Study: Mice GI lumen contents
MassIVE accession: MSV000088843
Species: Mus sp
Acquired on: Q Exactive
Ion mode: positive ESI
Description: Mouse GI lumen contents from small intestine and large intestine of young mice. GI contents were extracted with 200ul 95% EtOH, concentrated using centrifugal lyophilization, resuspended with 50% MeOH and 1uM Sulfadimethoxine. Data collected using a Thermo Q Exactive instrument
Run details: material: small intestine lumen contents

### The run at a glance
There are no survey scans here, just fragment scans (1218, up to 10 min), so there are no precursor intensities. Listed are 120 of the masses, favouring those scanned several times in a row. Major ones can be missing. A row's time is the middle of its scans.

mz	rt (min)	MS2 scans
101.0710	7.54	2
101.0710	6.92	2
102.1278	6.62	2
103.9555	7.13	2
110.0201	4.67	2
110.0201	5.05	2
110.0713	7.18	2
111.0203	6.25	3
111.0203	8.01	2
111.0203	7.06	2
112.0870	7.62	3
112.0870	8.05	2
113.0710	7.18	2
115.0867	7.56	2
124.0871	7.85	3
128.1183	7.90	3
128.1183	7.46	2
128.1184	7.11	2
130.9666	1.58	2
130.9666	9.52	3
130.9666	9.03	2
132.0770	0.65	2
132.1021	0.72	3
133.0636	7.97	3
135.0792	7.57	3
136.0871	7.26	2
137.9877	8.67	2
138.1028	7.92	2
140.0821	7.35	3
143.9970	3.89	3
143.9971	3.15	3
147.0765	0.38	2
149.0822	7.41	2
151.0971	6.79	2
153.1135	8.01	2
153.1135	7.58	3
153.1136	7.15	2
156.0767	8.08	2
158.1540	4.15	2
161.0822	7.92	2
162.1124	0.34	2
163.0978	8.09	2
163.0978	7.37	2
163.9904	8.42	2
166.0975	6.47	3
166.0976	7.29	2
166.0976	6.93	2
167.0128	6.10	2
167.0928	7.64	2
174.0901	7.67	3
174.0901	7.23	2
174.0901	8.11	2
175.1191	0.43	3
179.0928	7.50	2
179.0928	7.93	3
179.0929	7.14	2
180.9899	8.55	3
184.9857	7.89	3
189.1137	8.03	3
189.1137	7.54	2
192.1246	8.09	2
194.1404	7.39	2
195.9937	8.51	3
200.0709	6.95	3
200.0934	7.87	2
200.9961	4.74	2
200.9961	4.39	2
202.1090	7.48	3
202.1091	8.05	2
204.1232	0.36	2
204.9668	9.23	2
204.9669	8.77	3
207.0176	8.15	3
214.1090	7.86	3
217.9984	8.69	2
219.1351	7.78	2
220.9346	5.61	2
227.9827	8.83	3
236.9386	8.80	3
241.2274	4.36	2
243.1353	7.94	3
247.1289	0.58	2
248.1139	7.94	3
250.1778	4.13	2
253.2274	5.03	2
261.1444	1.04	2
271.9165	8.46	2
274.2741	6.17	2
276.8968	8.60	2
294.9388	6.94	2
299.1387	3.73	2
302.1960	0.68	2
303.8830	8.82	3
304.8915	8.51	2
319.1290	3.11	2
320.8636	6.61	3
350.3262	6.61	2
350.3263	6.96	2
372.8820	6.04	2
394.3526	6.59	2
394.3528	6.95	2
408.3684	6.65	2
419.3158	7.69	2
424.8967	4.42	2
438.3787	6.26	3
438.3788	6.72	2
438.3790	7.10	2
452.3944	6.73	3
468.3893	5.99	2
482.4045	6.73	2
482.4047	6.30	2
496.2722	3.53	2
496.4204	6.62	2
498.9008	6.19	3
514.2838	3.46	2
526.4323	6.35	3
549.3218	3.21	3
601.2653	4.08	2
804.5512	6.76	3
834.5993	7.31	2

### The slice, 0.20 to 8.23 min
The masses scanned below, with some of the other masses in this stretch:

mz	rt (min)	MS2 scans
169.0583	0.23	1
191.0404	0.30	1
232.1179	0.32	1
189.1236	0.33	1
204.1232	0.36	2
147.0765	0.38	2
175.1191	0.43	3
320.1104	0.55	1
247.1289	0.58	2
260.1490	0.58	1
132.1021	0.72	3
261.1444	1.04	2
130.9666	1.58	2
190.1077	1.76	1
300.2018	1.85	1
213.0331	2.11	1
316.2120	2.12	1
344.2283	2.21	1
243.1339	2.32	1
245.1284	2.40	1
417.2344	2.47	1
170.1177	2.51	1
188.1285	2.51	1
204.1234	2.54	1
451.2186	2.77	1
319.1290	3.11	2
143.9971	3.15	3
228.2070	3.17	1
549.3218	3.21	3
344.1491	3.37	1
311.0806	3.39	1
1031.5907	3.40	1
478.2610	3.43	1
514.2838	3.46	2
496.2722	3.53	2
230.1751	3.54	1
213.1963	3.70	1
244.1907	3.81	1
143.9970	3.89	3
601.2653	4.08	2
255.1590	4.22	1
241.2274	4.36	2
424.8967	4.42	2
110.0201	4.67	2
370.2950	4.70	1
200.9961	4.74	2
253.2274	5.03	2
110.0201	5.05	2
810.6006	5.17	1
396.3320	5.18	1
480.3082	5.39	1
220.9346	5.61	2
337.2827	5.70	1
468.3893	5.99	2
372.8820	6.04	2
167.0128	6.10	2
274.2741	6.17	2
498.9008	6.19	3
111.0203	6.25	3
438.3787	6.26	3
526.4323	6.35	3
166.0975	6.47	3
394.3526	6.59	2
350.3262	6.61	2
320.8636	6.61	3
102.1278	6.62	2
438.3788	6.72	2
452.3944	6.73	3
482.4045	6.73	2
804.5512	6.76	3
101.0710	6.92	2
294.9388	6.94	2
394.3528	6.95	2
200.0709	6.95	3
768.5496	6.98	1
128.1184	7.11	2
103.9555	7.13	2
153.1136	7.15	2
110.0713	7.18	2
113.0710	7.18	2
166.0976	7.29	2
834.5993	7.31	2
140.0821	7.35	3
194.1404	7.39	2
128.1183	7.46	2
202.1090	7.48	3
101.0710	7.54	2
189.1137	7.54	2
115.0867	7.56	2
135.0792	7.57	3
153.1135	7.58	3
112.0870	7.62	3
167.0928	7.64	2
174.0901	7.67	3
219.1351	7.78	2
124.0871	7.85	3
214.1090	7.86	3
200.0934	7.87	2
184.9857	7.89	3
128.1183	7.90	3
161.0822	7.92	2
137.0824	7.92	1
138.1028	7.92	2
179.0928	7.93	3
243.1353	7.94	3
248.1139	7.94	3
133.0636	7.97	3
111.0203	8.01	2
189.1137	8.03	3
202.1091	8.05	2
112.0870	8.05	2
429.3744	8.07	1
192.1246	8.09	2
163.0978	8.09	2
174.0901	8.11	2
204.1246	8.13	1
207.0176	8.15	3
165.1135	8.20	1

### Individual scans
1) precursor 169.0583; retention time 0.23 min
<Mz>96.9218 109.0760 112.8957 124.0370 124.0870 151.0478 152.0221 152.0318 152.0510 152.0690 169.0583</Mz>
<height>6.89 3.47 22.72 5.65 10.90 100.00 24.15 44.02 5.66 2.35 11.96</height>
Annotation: Likely Glutamine, NC(=O)CCC(N)C(=O)O (C5H10N2O3, [M+Na]+).
Candidates for C5H10N2O3 [M+Na]+, with the chance of each:
  Glutamine, NC(=O)CCC(N)C(=O)O: 0.78
  none of these: 0.22
Peaks:
  124.0370: C4H7NNaO2+ loss of CH3NO
  151.0478: C5H8N2NaO2+ loss of H2O
  152.0318: C5H7NNaO3+ loss of NH3
  169.0583: C5H10N2NaO3+ (precursor)

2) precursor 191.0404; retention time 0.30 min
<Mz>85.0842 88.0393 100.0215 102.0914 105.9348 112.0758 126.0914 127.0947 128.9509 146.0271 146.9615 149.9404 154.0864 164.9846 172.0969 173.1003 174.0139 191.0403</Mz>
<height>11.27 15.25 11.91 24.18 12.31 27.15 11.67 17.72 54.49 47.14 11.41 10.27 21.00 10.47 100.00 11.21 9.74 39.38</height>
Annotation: Appears at about the same time as scan 1, and together they fit one molecule, C5H10N2O3, as [M+Na]+ there and [M+2Na-H]+ here. Without that clue: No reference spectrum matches. No formula scored well.

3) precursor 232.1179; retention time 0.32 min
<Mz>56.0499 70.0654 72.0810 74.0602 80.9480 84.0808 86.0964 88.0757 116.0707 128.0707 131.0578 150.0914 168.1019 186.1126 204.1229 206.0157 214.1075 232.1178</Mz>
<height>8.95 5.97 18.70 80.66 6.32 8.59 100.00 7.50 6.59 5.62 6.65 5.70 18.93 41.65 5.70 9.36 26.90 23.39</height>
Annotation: Ion formula C10H18NO5+; adduct and structure open.
Peaks:
  56.0499: C3H6N+
  70.0654: C4H8N+
  72.0810: C4H10N+
  74.0602: C3H8NO+
  84.0808: C5H10N+
  86.0964: C5H12N+
  88.0757: C4H10NO+
  116.0707: C5H10NO2+
  128.0707: C6H10NO2+
  150.0914: C9H12NO+
  168.1019: C9H14NO2+ loss of CH2O2 + H2O
  186.1126: C9H16NO3+ loss of CH2O2
  204.1229: C9H18NO4+ loss of CO
  214.1075: C10H16NO4+ loss of H2O
  232.1178: C10H18NO5+ (precursor)

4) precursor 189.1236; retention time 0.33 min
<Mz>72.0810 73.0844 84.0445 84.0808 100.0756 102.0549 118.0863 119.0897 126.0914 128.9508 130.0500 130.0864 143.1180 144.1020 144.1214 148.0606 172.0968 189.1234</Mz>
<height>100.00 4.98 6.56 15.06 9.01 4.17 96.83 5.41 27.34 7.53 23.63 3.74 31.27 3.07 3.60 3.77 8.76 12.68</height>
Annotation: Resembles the [M+H]+ spectrum of Gly-Val (CC(C)C(NC(=O)CN)C(=O)O, m/z 175.1077); the precursor differs by +CH2. (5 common, 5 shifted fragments) Ion C8H17N2O3+, neutral C8H16N2O3. Treat the relationship as a lead only.
Peaks:
  72.0810: C4H10N+
  84.0445: C4H6NO+
  84.0808: C5H10N+
  118.0863: C5H12NO2+ loss of C3H5NO
  130.0864: C6H12NO2+ loss of C2H5NO
  143.1180: C7H15N2O+ loss of CH2O2
  144.1020: C7H14NO2+ loss of CH3NO
  189.1234: C8H17N2O3+ (precursor)

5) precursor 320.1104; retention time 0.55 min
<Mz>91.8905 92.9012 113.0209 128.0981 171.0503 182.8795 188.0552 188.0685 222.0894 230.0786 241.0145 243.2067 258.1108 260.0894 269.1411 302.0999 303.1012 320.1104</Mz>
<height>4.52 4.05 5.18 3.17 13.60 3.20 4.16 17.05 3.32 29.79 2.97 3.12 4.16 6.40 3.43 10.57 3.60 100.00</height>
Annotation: Ion formula C14H19NNaO6+; adduct and structure open.
Peaks:
  113.0209: C3H6NaO3+
  188.0552: C7H10NO5+
  188.0685: C9H11NNaO2+
  230.0786: C11H13NNaO3+ loss of C3H6O3
  258.1108: C13H17NNaO3+ loss of CH2O3
  260.0894: C12H15NNaO4+ loss of C2H4O2
  302.0999: C14H17NNaO5+ loss of H2O
  320.1104: C14H19NNaO6+ (precursor)

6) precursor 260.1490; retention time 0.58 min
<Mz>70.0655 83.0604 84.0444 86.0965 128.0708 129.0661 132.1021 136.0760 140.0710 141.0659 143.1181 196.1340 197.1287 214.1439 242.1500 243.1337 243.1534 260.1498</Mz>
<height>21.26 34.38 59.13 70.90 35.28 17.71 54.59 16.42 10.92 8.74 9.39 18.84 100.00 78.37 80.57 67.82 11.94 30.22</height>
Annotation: Tentative composition C12H22NO5+. Class: Carboxylic acids and derivatives.
Peaks:
  70.0655: C4H8N+
  84.0444: C4H6NO+
  86.0965: C5H12N+
  128.0708: C6H10NO2+
  132.1021: C6H14NO2+
  136.0760: C8H10NO+
  140.0710: C7H10NO2+
  196.1340: C11H18NO2+ loss of CH2O2 + H2O
  214.1439: C11H20NO3+ loss of CH2O2
  260.1498: C12H22NO5+ (precursor)

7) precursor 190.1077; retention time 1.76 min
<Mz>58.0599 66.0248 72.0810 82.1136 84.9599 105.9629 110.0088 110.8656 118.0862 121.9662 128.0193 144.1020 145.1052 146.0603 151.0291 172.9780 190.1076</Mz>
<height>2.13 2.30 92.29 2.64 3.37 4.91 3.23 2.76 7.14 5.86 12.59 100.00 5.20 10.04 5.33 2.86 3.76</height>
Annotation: Ion formula C8H16NO4+; adduct and structure open. Class: Carboxylic acids and derivatives.
Peaks:
  72.0810: C4H10N+
  118.0862: C5H12NO2+ loss of C3H4O2
  144.1020: C7H14NO2+ loss of CH2O2
  190.1076: C8H16NO4+ (precursor)

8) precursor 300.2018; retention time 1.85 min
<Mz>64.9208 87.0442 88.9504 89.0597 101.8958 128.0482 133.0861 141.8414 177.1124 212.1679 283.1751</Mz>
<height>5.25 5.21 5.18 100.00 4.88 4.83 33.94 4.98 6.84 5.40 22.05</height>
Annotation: Hexaethylene glycol, OCCOCCOCCOCCOCCOCCO; C12H26O7, [M+NH4]+. No standard was run.
Candidates for C12H26O7 [M+NH4]+, with the chance of each:
  Hexaethylene glycol, OCCOCCOCCOCCOCCOCCO: 0.92
  none of these: 0.08
Peaks:
  87.0442: C4H7O2+
  89.0597: C4H9O2+ from *CCOCCO
  133.0861: C6H13O3+ from *CCOCCOCCO
  283.1751: C12H27O7+ loss of NH3

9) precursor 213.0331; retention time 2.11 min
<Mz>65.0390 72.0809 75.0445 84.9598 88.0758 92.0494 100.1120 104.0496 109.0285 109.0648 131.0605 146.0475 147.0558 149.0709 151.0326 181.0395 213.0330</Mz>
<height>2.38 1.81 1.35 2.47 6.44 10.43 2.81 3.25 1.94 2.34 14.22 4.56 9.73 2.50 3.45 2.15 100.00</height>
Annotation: Ion C8H9N2O3S+, likely [M+H]+ of C8H8N2O3S; structure open.
Candidates for C8H8N2O3S [M+H]+, with the chance of each:
  1-methylbenzimidazole-2-sulfonic acid, Cn1c(S(=O)(=O)O)nc2ccccc21: 0.27
  6-methyl-1H-benzimidazole-2-sulfonic acid, Cc1ccc2nc(S(=O)(=O)O)[nH]c2c1: 0.12
  none of these: 0.61
Peaks:
  65.0390: C5H5+
  92.0494: C6H6N+
  104.0496: C7H6N+
  109.0285: C6H5O2+
  109.0648: C7H9O+
  131.0605: C8H7N2+ loss of H2O3S
  146.0475: C8H6N2O+•
  147.0558: C8H7N2O+ loss of H2O2S
  149.0709: C8H9N2O+ loss of O2S
  151.0326: C7H7N2S+ loss of CH2O3
  213.0330: C8H9N2O3S+ (precursor)

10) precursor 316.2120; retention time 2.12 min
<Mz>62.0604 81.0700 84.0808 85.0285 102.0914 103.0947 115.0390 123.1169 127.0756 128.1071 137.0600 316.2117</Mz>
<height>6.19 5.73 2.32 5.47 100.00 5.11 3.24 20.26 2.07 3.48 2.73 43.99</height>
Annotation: Ion C16H30NO5+, likely [M+H]+ of C16H29NO5; structure open. Class: Fatty Acyls.
Candidates for C16H29NO5 [M+H]+, with the chance of each:
  COC(=O)CCC(=O)OCCN1C(C)(C)CC(O)CC1(C)C: 0.11
  CC1(C)CC(OC(=O)CCCC(=O)O)CC(C)(C)N1CCO (in silico): 0.03
  COC(=O)CCC(=O)OC1CC(C)(C)N(CCO)C(C)(C)C1 (in silico): 0.03
  none of these: 0.83
Peaks:
  62.0604: C2H8NO+
  81.0700: C6H9+
  85.0285: C4H5O2+
  102.0914: C5H12NO+
  123.1169: C9H15+
  316.2117: C16H30NO5+ (precursor)

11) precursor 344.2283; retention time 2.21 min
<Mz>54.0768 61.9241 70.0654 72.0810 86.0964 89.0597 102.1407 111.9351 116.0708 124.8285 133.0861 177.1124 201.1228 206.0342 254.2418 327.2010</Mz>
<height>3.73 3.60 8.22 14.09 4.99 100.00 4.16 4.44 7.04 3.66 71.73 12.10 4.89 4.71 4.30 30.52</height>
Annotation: heptaethylene glycol, OCCOCCOCCOCCOCCOCCOCCO; C14H30O8, [M+NH4]+. No standard was run.
Candidates for C14H30O8 [M+NH4]+, with the chance of each:
  heptaethylene glycol, OCCOCCOCCOCCOCCOCCOCCO: 0.92
  none of these: 0.08
Peaks:
  89.0597: C4H9O2+ from *CCOCCO
  133.0861: C6H13O3+ from *CCOCCOCCO
  177.1124: C8H17O4+ from *CCOCCOCCOCCO
  327.2010: C14H31O8+ loss of NH3

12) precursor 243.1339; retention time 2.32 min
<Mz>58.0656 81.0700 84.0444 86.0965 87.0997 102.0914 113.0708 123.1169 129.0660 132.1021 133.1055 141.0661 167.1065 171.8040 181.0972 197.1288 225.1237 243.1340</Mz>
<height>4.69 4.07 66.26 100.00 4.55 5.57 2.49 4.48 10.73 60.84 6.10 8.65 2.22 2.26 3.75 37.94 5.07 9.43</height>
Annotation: Level 3: related to the [M+H]+ ion of Pyroglutamylvaline, CC(C)C(NC(=O)C1CCC(=O)N1)C(=O)O, with +CH2 (+14.0157 Da). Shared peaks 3, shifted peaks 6. Ion C11H19N2O4+, neutral C11H18N2O4. Treat the relationship as a lead only.
Peaks:
  84.0444: C4H6NO+
  86.0965: C5H12N+
  129.0660: C5H9N2O2+
  132.1021: C6H14NO2+
  197.1288: C10H17N2O2+ loss of CH2O2
  225.1237: C11H17N2O3+ loss of H2O
  243.1340: C11H19N2O4+ (precursor)

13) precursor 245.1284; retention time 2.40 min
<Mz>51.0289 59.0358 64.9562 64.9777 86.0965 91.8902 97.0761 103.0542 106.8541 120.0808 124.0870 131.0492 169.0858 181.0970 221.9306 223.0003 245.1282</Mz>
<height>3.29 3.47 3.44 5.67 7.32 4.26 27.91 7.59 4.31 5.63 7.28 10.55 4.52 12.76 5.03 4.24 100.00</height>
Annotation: Ion formula C14H17N2O2+; adduct and structure open.
Peaks:
  86.0965: C5H12N+
  97.0761: C5H9N2+
  103.0542: C8H7+
  120.0808: C8H10N+
  131.0492: C9H7O+
  181.0970: C9H13N2O2+ loss of C5H4
  245.1282: C14H17N2O2+ (precursor)

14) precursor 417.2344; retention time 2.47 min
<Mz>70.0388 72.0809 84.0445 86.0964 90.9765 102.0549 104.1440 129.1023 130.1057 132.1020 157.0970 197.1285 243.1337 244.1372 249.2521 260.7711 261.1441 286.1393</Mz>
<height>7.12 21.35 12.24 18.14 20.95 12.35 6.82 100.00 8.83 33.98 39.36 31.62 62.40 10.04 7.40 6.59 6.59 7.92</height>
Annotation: Ion C18H33N4O7+, likely [M+H]+ of C18H32N4O7; structure open.
Candidates for C18H32N4O7 [M+H]+, with the chance of each:
  CC(C)CC(NC(=O)C(CCC(=O)O)NC(=O)C(NC(=O)CN)C(C)C)C(=O)O (in silico): 0.09
  CCC(C)C(NC(=O)C(CCC(=O)O)NC(=O)C(NC(=O)CN)C(C)C)C(=O)O (in silico): 0.03
  none of these: 0.88
Peaks:
  72.0809: C4H10N+
  84.0445: C4H6NO+
  86.0964: C5H12N+
  102.0549: C4H8NO2+
  129.1023: C6H13N2O+
  132.1020: C6H14NO2+
  157.0970: C7H13N2O2+
  197.1285: C10H17N2O2+
  243.1337: C11H19N2O4+
  261.1441: C11H21N2O5+
  286.1393: C12H20N3O5+

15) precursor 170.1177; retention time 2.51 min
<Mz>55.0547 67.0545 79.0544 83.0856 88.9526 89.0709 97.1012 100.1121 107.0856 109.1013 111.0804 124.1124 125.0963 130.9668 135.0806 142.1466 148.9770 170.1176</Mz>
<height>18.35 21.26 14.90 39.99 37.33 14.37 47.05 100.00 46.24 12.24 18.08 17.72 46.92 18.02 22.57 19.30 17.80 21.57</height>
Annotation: Ion formula C9H16NO2+; adduct and structure open.
Peaks:
  55.0547: C4H7+
  67.0545: C5H7+
  79.0544: C6H7+ loss of C3H9NO2
  83.0856: C6H11+ loss of C3H5NO2
  97.1012: C7H13+ loss of C2H3NO2
  100.1121: C6H14N+ loss of C3H2O2
  107.0856: C8H11+ loss of CH5NO2
  109.1013: C8H13+ loss of CH3NO2
  111.0804: C7H11O+ loss of C2H5NO
  124.1124: C8H14N+ loss of CH2O2
  125.0963: C8H13O+ loss of CH3NO
  135.0806: C9H11O+ loss of H2O + NH3
  170.1176: C9H16NO2+ (precursor)

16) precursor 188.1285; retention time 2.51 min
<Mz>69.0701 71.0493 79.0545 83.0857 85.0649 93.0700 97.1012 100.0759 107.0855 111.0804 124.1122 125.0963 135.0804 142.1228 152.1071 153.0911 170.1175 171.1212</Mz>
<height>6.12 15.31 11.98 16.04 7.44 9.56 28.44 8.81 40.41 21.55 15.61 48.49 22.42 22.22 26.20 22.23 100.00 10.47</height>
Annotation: Tentatively 9-amino-9-oxononanoic acid, NC(=O)CCCCCCCC(=O)O (C9H17NO3, [M+H]+).
Candidates for C9H17NO3 [M+H]+, with the chance of each:
  9-amino-9-oxononanoic acid, NC(=O)CCCCCCCC(=O)O: 0.51
  8-amino-7-oxononanoic acid, CC(N)C(=O)CCCCCC(=O)O: 0.07
  8-amino-2-methyl-8-oxooctanoic acid, CC(CCCCCC(N)=O)C(=O)O: 0.05
  none of these: 0.37
Peaks:
  69.0701: C5H9+
  71.0493: C4H7O+
  79.0545: C6H7+
  83.0857: C6H11+
  85.0649: C5H9O+
  93.0700: C7H9+
  97.1012: C7H13+ loss of C2H5NO3
  100.0759: C5H10NO+ loss of C4H8O2
  107.0855: C8H11+
  111.0804: C7H11O+ loss of C2H7NO2
  124.1122: C8H14N+ loss of CH2O2 + H2O
  125.0963: C8H13O+ loss of CH5NO2
  135.0804: C9H11O+ loss of 2 H2O + NH3
  142.1228: C8H16NO+ loss of CH2O2
  152.1071: C9H14NO+ loss of 2 H2O
  153.0911: C9H13O2+ loss of H2O + NH3
  170.1175: C9H16NO2+ loss of H2O

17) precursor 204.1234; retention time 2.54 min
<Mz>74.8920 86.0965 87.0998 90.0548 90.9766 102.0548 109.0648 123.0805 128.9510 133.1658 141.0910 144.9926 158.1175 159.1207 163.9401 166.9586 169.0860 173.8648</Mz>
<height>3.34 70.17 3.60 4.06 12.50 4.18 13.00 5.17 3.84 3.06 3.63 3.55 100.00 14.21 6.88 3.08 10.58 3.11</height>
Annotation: Ion formula C9H18NO4+; adduct and structure open.
Peaks:
  86.0965: C5H12N+
  90.0548: C3H8NO2+
  102.0548: C4H8NO2+
  109.0648: C7H9O+
  123.0805: C8H11O+
  158.1175: C8H16NO2+ loss of CH2O2
  169.0860: C9H13O3+ loss of H2O + NH3

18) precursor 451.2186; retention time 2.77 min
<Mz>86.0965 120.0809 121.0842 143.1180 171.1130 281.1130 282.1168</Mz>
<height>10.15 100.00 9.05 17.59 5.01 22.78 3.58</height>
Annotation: Ion C21H31N4O7+, likely [M+H]+ of C21H30N4O7; structure open.
Peaks:
  86.0965: C5H12N+
  120.0809: C8H10N+
  143.1180: C7H15N2O+
  171.1130: C8H15N2O2+
  281.1130: C13H17N2O5+

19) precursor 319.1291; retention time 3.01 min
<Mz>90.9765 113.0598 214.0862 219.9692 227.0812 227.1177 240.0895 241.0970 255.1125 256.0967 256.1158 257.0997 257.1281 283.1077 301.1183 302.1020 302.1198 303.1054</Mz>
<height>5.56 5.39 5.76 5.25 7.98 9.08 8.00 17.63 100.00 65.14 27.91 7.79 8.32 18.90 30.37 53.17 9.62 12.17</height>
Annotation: Ion C16H19N2O5+, likely [M+H]+ of C16H18N2O5; structure open.
Candidates for C16H18N2O5 [M+H]+, with the chance of each:
  C=CC1=C(C)C(=O)NC1=CC1(O)NC(=O)C(CCC(=O)O)=C1C: 0.16
  C=CC1=C(C)C(=O)NC1(O)C=C1NC(=O)C(CCC(=O)O)=C1C: 0.15
  C=CC1=C(C)C(O)(C=C2NC(=O)C(CCC(=O)O)=C2C)NC1=O: 0.12
  C=CC1=C(C)C(=CC2(O)NC(=O)C(CCC(=O)O)=C2C)NC1=O: 0.12
  none of these: 0.45
Peaks:
  113.0598: C6H9O2+
  214.0862: C13H12NO2+
  227.0812: C13H11N2O2+ loss of C3H8O3
  227.1177: C14H15N2O+ loss of C2H4O4
  241.0970: C14H13N2O2+ loss of C2H6O3
  255.1125: C15H15N2O2+ loss of CH2O2 + H2O
  256.0967: C15H14NO3+ loss of CH5NO2
  257.1281: C15H17N2O2+ loss of CH2O3
  283.1077: C16H15N2O3+ loss of 2 H2O
  301.1183: C16H17N2O4+ loss of H2O
  302.1020: C16H16NO5+ loss of NH3

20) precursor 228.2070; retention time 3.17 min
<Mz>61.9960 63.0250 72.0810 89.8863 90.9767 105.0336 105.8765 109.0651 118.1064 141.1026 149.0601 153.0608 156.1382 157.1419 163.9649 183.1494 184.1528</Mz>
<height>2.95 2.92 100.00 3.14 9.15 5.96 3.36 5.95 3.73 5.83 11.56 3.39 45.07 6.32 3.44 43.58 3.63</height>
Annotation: Ion formula C12H26N3O+; adduct and structure open.
Peaks:
  72.0810: C4H10N+
  105.0336: C7H5O+
  109.0651: C7H9O+
  141.1026: C7H13N2O+ loss of C5H13N
  156.1382: C9H18NO+ loss of C3H8N2
  183.1494: C10H19N2O+ loss of C2H7N

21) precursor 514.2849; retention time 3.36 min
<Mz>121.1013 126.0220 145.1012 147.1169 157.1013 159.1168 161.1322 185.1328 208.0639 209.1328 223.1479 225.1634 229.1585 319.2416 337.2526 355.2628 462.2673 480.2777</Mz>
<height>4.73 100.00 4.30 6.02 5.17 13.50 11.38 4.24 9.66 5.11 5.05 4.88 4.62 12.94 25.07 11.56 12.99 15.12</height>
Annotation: Level 3: related to the [M+H-H2O]+ ion of taurohyocholic acid, CC(CCC(=O)NCCS(=O)(=O)O)C1CCC2C3C(O)C(O)C4CC(O)CCC4(C)C3CCC12C, with +O (+15.9949 Da). 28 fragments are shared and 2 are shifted. That gives C26H44NO7S+. Probably an extra oxygen (hydroxylated or oxidized form); the site is not known. The formula is firmer than the structure.
Peaks:
  121.1013: C9H13+
  126.0220: C2H8NO3S+
  145.1012: C11H13+
  147.1169: C11H15+
  159.1168: C12H15+
  161.1322: C12H17+
  185.1328: C14H17+
  208.0639: C7H14NO4S+
  229.1585: C16H21O+
  319.2416: C24H31+
  337.2526: C24H33O+
  355.2628: C24H35O2+

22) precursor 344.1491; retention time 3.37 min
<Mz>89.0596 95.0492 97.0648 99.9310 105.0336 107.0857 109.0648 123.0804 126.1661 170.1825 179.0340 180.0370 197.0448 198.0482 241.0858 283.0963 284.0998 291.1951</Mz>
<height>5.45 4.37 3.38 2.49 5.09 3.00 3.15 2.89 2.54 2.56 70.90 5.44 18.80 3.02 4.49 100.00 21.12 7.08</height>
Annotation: Tentative composition C19H22NO5+.
Peaks:
  95.0492: C6H7O+
  105.0336: C7H5O+
  179.0340: C9H7O4+
  197.0448: C9H9O5+
  241.0858: C15H13O3+
  283.0963: C17H15O4+ loss of C2H7NO

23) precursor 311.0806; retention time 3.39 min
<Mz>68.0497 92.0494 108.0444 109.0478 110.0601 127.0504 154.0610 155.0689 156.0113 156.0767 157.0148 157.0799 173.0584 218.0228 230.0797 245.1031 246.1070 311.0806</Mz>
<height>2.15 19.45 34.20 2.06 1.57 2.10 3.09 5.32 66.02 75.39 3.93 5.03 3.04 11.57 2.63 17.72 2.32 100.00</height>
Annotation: Level 2: Sulfadimethoxine | C12H14N4O4S | [M+H]+ | COc1cc(NS(=O)(=O)c2ccc(N)cc2)nc(OC)n1 Alternative with the same formula: Sulfadoxine (COc1ncnc(NS(=O)(=O)c2ccc(N)cc2)c1OC).
Peaks:
  92.0494: C6H6N+
  108.0444: C6H6NO+
  110.0601: C6H8NO+
  127.0504: C5H7N2O2+
  154.0610: C6H8N3O2+
  156.0113: C6H6NO2S+
  156.0767: C6H10N3O2+
  218.0228: C6H8N3O4S+ loss of C6H7N
  245.1031: C12H13N4O2+ loss of H2O2S
  311.0806: C12H15N4O4S+ (precursor)

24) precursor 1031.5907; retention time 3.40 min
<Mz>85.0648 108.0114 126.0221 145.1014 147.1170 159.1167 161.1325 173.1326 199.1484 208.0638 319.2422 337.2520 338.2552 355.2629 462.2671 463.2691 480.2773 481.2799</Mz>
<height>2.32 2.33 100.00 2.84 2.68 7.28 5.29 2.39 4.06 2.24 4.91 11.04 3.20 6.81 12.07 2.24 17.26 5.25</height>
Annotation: Ion formula C52H91N2O14S2+; adduct and structure open.
Peaks:
  126.0221: C2H8NO3S+
  159.1167: C12H15+
  161.1325: C12H17+
  199.1484: C15H19+
  355.2629: C24H35O2+
  462.2671: C26H40NO4S+
  480.2773: C26H42NO5S+

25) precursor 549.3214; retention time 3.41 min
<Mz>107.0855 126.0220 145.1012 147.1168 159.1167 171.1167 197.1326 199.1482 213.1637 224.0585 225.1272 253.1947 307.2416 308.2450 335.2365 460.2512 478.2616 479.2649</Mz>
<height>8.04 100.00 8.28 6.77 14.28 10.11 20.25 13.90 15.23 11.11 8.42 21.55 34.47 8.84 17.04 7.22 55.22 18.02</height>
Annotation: Ion C26H49N2O8S+, likely [M+NH4]+ of C26H45NO8S; structure open.
Candidates for C26H45NO8S [M+NH4]+, with the chance of each:
  CC(CC(O)C(=O)NCCS(=O)(=O)O)C1CCC2C3C(O)CC4CC(O)CCC4(C)C3CC(O)C12C: 0.11
  CC(CC(O)C(=O)NCCS(=O)(=O)O)C1CC(O)C2C3C(O)CC4CC(O)CCC4(C)C3CCC12C: 0.03
  none of these: 0.86
Peaks:
  107.0855: C8H11+
  126.0220: C2H8NO3S+
  145.1012: C11H13+
  147.1168: C11H15+
  159.1167: C12H15+
  171.1167: C13H15+
  197.1326: C15H17+
  199.1482: C15H19+
  213.1637: C16H21+
  224.0585: C7H14NO5S+
  253.1947: C19H25+
  460.2512: C26H38NO4S+
  478.2616: C26H40NO5S+

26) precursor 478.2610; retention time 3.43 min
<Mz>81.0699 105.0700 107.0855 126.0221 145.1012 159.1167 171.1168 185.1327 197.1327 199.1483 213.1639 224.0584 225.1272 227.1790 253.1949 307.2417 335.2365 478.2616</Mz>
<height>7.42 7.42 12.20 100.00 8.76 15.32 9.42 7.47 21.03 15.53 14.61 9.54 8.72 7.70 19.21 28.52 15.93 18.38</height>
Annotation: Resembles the [M+H-H2O]+ spectrum of (((3a,23R)-3,23-dihydroxy-24-oxocholan-24-yl)amino)ethanesulfonic acid (CC(CC(O)C(=O)NCCS(=O)(=O)O)C1CCC2C3CCC4CC(O)CCC4(C)C3CCC12C, m/z 482.2935); the precursor differs by -H4. 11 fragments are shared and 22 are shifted. That gives C26H40NO5S+. The link is tentative.
Peaks:
  105.0700: C8H9+
  107.0855: C8H11+
  126.0221: C2H8NO3S+
  145.1012: C11H13+
  159.1167: C12H15+
  171.1168: C13H15+
  185.1327: C14H17+
  197.1327: C15H17+
  199.1483: C15H19+
  213.1639: C16H21+
  224.0584: C7H14NO5S+
  225.1272: C16H17O+
  253.1949: C19H25+
  307.2417: C23H31+
  335.2365: C24H31O+
  478.2616: C26H40NO5S+ (precursor)

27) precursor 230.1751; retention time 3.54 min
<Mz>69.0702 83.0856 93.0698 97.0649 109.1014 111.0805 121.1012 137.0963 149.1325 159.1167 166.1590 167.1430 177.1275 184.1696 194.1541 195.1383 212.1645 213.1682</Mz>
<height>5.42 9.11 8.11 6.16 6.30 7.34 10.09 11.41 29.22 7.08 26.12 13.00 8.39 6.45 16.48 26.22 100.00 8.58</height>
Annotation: Ion C12H24NO3+, likely [M+H]+ of C12H23NO3; structure open. Class: Fatty Acyls.
Candidates for C12H23NO3 [M+H]+, with the chance of each:
  12-amino-12-oxododecanoic acid, NC(=O)CCCCCCCCCCC(=O)O (in silico): 0.21
  none of these: 0.79
Peaks:
  69.0702: C5H9+
  83.0856: C6H11+
  93.0698: C7H9+
  97.0649: C6H9O+
  109.1014: C8H13+
  111.0805: C7H11O+
  121.1012: C9H13+
  137.0963: C9H13O+
  149.1325: C11H17+
  159.1167: C12H15+
  166.1590: C11H20N+ loss of CH2O2 + H2O
  167.1430: C11H19O+ loss of CH5NO2
  177.1275: C12H17O+ loss of 2 H2O + NH3
  184.1696: C11H22NO+ loss of CH2O2
  194.1541: C12H20NO+ loss of 2 H2O
  195.1383: C12H19O2+ loss of H2O + NH3
  212.1645: C12H22NO2+ loss of H2O

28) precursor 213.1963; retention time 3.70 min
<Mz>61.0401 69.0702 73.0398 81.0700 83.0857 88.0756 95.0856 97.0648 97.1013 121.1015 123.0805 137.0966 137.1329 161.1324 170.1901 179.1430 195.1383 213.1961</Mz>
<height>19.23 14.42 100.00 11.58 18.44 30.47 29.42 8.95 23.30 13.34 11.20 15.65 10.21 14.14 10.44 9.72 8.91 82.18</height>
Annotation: Ion C12H25N2O+, likely [M+H]+ of C12H24N2O; structure open.
Peaks:
  69.0702: C5H9+
  73.0398: C2H5N2O+
  81.0700: C6H9+
  83.0857: C6H11+
  88.0756: C4H10NO+
  95.0856: C7H11+
  97.0648: C6H9O+
  97.1013: C7H13+
  121.1015: C9H13+
  137.1329: C10H17+ loss of C2H8N2O
  170.1901: C11H24N+ loss of HNCO
  213.1961: C12H25N2O+ (precursor)

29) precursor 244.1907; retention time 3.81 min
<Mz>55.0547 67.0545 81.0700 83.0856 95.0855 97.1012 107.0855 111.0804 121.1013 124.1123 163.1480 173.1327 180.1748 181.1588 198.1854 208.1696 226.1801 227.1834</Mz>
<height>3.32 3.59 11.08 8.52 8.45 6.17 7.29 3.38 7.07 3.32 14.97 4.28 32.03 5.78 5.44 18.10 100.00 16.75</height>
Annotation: Ion C13H26NO3+, likely [M+H]+ of C13H25NO3; structure open.
Candidates for C13H25NO3 [M+H]+, with the chance of each:
  13-amino-13-oxotridecanoic acid, NC(=O)CCCCCCCCCCCC(=O)O (in silico): 0.21
  none of these: 0.79
Peaks:
  81.0700: C6H9+
  83.0856: C6H11+
  95.0855: C7H11+
  97.1012: C7H13+
  107.0855: C8H11+
  121.1013: C9H13+
  163.1480: C12H19+
  173.1327: C13H17+
  180.1748: C12H22N+ loss of CH2O2 + H2O
  181.1588: C12H21O+ loss of CH5NO2
  198.1854: C12H24NO+ loss of CH2O2
  208.1696: C13H22NO+ loss of 2 H2O
  226.1801: C13H24NO2+ loss of H2O

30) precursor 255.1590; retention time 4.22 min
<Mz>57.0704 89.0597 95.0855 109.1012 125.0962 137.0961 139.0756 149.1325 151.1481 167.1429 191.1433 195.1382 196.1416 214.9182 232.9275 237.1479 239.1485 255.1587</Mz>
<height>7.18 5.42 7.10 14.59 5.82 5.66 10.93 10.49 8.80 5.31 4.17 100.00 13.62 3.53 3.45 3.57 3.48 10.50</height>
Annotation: Ion formula C14H23O4+; adduct and structure open.
Peaks:
  57.0704: C4H9+
  95.0855: C7H11+
  109.1012: C8H13+
  125.0962: C8H13O+
  137.0961: C9H13O+
  139.0756: C8H11O2+
  149.1325: C11H17+
  151.1481: C11H19+
  167.1429: C11H19O+ loss of C3H4O3
  191.1433: C13H19O+ loss of CH2O2 + H2O
  195.1382: C12H19O2+ loss of C2H4O2
  255.1587: C14H23O4+ (precursor)

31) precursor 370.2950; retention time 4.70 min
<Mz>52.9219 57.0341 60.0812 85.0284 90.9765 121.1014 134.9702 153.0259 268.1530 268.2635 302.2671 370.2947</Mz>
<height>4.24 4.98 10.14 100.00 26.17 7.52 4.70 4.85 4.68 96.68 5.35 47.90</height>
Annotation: Ion formula C21H40NO4+; adduct and structure open.
Peaks:
  57.0341: C3H5O+
  60.0812: C3H10N+
  85.0284: C4H5O2+
  121.1014: C9H13+
  268.2635: C17H34NO+
  370.2947: C21H40NO4+ (precursor)

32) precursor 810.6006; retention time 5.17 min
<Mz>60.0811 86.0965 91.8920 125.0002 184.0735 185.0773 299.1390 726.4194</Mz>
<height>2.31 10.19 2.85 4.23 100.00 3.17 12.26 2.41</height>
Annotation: Lipid: PC 38:4 (C46H84NO8P, [M+H]+).
Peaks:
  86.0965: C5H12N+
  125.0002: C2H6O4P+
  184.0735: C5H15NO4P+

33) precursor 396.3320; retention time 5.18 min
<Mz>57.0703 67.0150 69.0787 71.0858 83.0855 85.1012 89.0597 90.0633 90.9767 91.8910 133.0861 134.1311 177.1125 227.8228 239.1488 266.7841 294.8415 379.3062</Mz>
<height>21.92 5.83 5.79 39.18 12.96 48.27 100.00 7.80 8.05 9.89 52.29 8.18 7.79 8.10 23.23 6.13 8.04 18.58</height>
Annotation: Ion C20H46NO6+, likely [M+NH4]+ of C20H42O6; structure open.
Candidates for C20H42O6 [M+NH4]+, with the chance of each:
  2-[2-[2-[2-(2-decoxyethoxy)ethoxy]ethoxy]ethoxy]ethanol, CCCCCCCCCCOCCOCCOCCOCCOCCO: 0.52
  CCCCC(C)CCCCOCCOCCOCCOCCOCCO: 0.06
  CCCCCCC(C)CCOCCOCCOCCOCCOCCO: 0.05
  CC(C)CCCCCCCOCCOCCOCCOCCOCCO: 0.04
  CCCCCC(C)CCCOCCOCCOCCOCCOCCO: 0.04
  none of these: 0.29
Peaks:
  57.0703: C4H9+
  71.0858: C5H11+
  83.0855: C6H11+
  85.1012: C6H13+
  89.0597: C4H9O2+
  133.0861: C6H13O3+
  177.1125: C8H17O4+
  239.1488: C10H23O6+
  379.3062: C20H43O6+ loss of NH3

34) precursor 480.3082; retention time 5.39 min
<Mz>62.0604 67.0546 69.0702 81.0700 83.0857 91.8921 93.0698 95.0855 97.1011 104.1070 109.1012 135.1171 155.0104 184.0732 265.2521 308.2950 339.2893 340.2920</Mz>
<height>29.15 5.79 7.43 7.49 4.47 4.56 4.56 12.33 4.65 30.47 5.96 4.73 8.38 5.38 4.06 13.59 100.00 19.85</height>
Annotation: Ion formula C23H47NO7P+; adduct and structure open.
Peaks:
  62.0604: C2H8NO+
  67.0546: C5H7+
  69.0702: C5H9+
  81.0700: C6H9+
  83.0857: C6H11+
  93.0698: C7H9+
  95.0855: C7H11+
  97.1011: C7H13+
  104.1070: C5H14NO+
  109.1012: C8H13+
  135.1171: C10H15+
  155.0104: C3H8O5P+
  184.0732: C5H15NO4P+
  265.2521: C18H33O+
  308.2950: C20H38NO+
  339.2893: C21H39O3+

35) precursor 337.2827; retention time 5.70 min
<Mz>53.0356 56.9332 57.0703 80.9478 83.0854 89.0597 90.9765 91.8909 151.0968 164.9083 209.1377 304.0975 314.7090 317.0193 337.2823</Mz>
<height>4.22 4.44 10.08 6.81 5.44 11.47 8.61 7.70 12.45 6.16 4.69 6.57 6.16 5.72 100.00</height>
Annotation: Ion formula C18H38N2NaO2+; adduct and structure open. Another ion of the same compound would help confirm this.

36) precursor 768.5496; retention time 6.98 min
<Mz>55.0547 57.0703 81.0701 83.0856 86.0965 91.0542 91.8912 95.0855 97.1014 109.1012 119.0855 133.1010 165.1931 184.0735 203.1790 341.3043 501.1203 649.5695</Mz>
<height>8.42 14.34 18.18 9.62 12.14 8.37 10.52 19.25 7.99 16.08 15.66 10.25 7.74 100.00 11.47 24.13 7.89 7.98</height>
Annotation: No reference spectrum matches. No formula scored well. By mass alone: 133.1010 C10H13+, 119.0855 C9H11+, 109.1012 C8H13+, 97.1014 C7H13+, 95.0855 C7H11+, 91.0542 C7H7+, 86.0965 C5H12N+, 83.0856 C6H11+, 81.0701 C6H9+, 57.0703 C4H9+, 55.0547 C4H7+.

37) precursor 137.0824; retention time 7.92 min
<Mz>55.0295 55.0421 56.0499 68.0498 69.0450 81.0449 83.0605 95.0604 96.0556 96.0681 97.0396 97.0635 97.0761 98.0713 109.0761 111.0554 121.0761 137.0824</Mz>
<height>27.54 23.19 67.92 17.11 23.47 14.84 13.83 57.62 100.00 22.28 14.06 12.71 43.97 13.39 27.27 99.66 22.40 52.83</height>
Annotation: Ion formula C6H9N4+; adduct and structure open.
Peaks:
  55.0295: C2H3N2+ loss of C4H6N2
  56.0499: C3H6N+ loss of C3H3N3
  68.0498: C4H6N+ loss of C2H3N3
  69.0450: C3H5N2+ loss of C3H4N2
  81.0449: C4H5N2+ loss of C2H4N2
  83.0605: C4H7N2+ loss of C2H2N2
  95.0604: C5H7N2+ loss of CH2N2
  96.0556: C4H6N3+ loss of C2H3N
  97.0761: C5H9N2+ loss of CN2
  98.0713: C4H8N3+ loss of C2HN
  137.0824: C6H9N4+ (precursor)

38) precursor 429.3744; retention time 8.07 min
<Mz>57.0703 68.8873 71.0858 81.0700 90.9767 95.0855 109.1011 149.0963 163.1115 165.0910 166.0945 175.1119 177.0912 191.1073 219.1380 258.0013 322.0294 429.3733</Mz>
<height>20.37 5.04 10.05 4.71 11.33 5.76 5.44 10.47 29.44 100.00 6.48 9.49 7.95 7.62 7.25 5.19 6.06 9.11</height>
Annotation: Ion formula C29H49O2+; adduct and structure open. Class: Prenol lipids.
Candidates for C29H48O2 [M+H]+, with the chance of each:
  Cc1c(C)c2c(c(C)c1O)CCC(C)(C=CCC(C)CCCC(C)CCCC(C)C)O2: 0.26
  none of these: 0.74
Peaks:
  57.0703: C4H9+
  71.0858: C5H11+
  81.0700: C6H9+
  95.0855: C7H11+
  109.1011: C8H13+
  149.0963: C10H13O+
  163.1115: C11H15O+
  165.0910: C10H13O2+
  175.1119: C12H15O+
  177.0912: C11H13O2+
  191.1073: C12H15O2+
  219.1380: C14H19O2+
  429.3733: C29H49O2+ (precursor)

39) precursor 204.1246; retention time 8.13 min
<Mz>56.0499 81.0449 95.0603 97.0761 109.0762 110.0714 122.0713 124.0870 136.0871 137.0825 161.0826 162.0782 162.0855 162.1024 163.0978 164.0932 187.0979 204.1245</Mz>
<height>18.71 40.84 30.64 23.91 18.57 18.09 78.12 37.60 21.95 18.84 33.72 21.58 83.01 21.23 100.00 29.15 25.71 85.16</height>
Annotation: Ion formula C10H14N5+; adduct and structure open.
Peaks:
  56.0499: C3H6N+
  81.0449: C4H5N2+
  95.0603: C5H7N2+
  97.0761: C5H9N2+
  109.0762: C6H9N2+ loss of C4H5N3
  110.0714: C5H8N3+ loss of C5H6N2
  122.0713: C6H8N3+ loss of C4H6N2
  124.0870: C6H10N3+ loss of C4H4N2
  136.0871: C7H10N3+ loss of C3H4N2
  137.0825: C6H9N4+ loss of C4H5N
  161.0826: C8H9N4+ loss of C2H5N
  162.0782: C7H8N5+ loss of C3H6
  162.1024: C9H12N3+ loss of CH2N2
  163.0978: C8H11N4+ loss of C2H3N
  164.0932: C7H10N5+ loss of C3H4
  187.0979: C10H11N4+ loss of NH3
  204.1245: C10H14N5+ (precursor)

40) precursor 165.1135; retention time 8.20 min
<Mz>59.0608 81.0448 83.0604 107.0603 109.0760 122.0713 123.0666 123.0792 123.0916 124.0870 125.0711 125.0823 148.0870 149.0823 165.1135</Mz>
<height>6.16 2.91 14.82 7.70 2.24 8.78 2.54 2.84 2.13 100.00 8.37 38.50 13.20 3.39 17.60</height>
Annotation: Ion formula C8H13N4+; adduct and structure open.
Peaks:
  59.0608: C2H7N2+
  83.0604: C4H7N2+ loss of C4H6N2
  107.0603: C6H7N2+ loss of C2H6N2
  122.0713: C6H8N3+ loss of C2H5N
  124.0870: C6H10N3+ loss of C2H3N
  125.0823: C5H9N4+ loss of C3H4
  148.0870: C8H10N3+ loss of NH3
  165.1135: C8H13N4+ (precursor)

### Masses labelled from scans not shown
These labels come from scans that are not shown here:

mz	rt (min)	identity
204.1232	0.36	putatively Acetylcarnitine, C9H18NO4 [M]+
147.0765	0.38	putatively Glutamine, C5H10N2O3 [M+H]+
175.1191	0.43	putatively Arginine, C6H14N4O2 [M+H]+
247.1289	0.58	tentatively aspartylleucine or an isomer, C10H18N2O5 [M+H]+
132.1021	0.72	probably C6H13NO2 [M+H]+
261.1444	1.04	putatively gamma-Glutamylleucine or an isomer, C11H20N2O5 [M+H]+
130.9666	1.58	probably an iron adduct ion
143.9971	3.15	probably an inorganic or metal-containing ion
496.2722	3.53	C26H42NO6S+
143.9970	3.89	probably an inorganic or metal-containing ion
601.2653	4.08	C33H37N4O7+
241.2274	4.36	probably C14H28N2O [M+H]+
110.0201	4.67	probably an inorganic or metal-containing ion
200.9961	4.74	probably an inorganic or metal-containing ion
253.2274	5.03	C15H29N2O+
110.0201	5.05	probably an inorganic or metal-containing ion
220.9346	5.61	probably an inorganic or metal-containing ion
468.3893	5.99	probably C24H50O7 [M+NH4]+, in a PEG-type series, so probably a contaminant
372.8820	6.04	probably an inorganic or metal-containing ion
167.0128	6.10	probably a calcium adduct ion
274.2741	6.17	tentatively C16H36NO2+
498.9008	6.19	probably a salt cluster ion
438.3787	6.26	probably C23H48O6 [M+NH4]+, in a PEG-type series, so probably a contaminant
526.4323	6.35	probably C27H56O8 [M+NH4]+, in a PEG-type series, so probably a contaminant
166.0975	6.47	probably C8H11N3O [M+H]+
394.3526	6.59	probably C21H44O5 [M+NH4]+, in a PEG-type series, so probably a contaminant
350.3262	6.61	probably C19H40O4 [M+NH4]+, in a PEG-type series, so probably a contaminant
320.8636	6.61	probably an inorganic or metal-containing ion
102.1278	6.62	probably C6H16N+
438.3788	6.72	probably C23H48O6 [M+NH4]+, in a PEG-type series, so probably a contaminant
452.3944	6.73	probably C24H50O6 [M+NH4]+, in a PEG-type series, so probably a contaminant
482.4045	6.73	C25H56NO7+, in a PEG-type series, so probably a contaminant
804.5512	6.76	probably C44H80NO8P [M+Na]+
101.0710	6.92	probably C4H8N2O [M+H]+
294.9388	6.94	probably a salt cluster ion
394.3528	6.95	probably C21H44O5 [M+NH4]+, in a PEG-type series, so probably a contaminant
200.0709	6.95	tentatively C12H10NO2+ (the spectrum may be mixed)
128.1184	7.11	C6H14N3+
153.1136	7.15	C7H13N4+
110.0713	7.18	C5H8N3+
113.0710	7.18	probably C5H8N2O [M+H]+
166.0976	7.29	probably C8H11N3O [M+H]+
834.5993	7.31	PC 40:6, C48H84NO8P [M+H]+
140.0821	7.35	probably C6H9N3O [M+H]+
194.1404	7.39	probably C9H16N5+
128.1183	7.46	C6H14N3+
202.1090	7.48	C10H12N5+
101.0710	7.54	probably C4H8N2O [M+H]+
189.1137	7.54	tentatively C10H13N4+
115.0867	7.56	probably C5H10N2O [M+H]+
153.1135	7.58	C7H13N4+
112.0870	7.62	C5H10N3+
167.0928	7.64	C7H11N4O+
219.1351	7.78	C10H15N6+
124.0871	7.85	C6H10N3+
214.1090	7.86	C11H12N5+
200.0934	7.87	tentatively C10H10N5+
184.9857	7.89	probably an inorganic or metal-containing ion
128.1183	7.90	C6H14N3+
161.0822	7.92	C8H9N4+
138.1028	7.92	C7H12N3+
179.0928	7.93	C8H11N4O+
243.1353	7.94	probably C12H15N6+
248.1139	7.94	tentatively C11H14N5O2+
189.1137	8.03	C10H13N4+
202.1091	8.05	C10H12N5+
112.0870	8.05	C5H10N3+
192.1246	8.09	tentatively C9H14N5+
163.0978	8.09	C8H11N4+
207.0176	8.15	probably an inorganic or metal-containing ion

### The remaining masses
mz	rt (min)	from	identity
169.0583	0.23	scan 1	likely Glutamine, C5H10N2O3 [M+Na]+
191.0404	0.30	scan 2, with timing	probably [M+2Na-H]+ of the molecule that gives 169.0583 (likely Glutamine)
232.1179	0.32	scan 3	C10H18NO5+
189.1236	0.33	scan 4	probably C8H16N2O3 [M+H]+
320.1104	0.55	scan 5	C14H19NNaO6+
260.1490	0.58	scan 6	tentatively C12H22NO5+
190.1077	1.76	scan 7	C8H16NO4+
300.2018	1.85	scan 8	Hexaethylene glycol, C12H26O7 [M+NH4]+, usually a lab contaminant
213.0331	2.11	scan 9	probably C8H8N2O3S [M+H]+
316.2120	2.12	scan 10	probably C16H29NO5 [M+H]+
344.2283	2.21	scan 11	heptaethylene glycol, C14H30O8 [M+NH4]+, usually a lab contaminant
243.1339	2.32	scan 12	probably C11H18N2O4 [M+H]+
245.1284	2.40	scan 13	C14H17N2O2+
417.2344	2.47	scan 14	probably C18H32N4O7 [M+H]+
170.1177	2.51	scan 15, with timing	probably [M+H-H2O]+ of the molecule that gives 188.1285 (tentatively 9-amino-9-oxononanoic acid)
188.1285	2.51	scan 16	tentatively 9-amino-9-oxononanoic acid, C9H17NO3 [M+H]+
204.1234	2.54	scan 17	C9H18NO4+
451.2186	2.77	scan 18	probably C21H30N4O7 [M+H]+
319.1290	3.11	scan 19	probably C16H18N2O5 [M+H]+
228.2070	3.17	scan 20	C12H26N3O+
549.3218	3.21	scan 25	probably C26H45NO8S [M+NH4]+
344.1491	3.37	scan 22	tentatively C19H22NO5+
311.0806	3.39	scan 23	putatively Sulfadimethoxine or an isomer, C12H14N4O4S [M+H]+, often an added standard
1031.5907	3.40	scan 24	C52H91N2O14S2+
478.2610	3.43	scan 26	C26H40NO5S+
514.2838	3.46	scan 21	C26H44NO7S+
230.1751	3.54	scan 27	probably C12H23NO3 [M+H]+
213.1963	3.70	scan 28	probably C12H24N2O [M+H]+
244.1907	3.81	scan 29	probably C13H25NO3 [M+H]+
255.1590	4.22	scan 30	C14H23O4+
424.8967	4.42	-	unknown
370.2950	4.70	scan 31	C21H40NO4+
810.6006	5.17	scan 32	PC 38:4, C46H84NO8P [M+H]+
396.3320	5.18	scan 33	probably C20H42O6 [M+NH4]+
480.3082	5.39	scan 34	C23H47NO7P+
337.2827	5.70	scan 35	probably C18H38N2NaO2+
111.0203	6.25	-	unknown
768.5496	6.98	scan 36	unknown
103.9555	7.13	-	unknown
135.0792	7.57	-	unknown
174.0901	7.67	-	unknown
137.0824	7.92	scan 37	C6H9N4+
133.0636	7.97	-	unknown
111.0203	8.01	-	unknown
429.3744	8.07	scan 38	C29H49O2+
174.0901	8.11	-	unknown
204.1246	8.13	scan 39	C10H14N5+
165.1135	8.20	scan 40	C8H13N4+

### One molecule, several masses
- At 0.23 min, 2 masses probably come from one molecule, likely Glutamine (C5H10N2O3): 169.0583 [M+Na]+ and 191.0404 [M+2Na-H]+.
- At 2.51 min, 2 masses probably come from one molecule, tentatively 9-amino-9-oxononanoic acid (C9H17NO3): 188.1285 [M+H]+ and 170.1177 [M+H-H2O]+.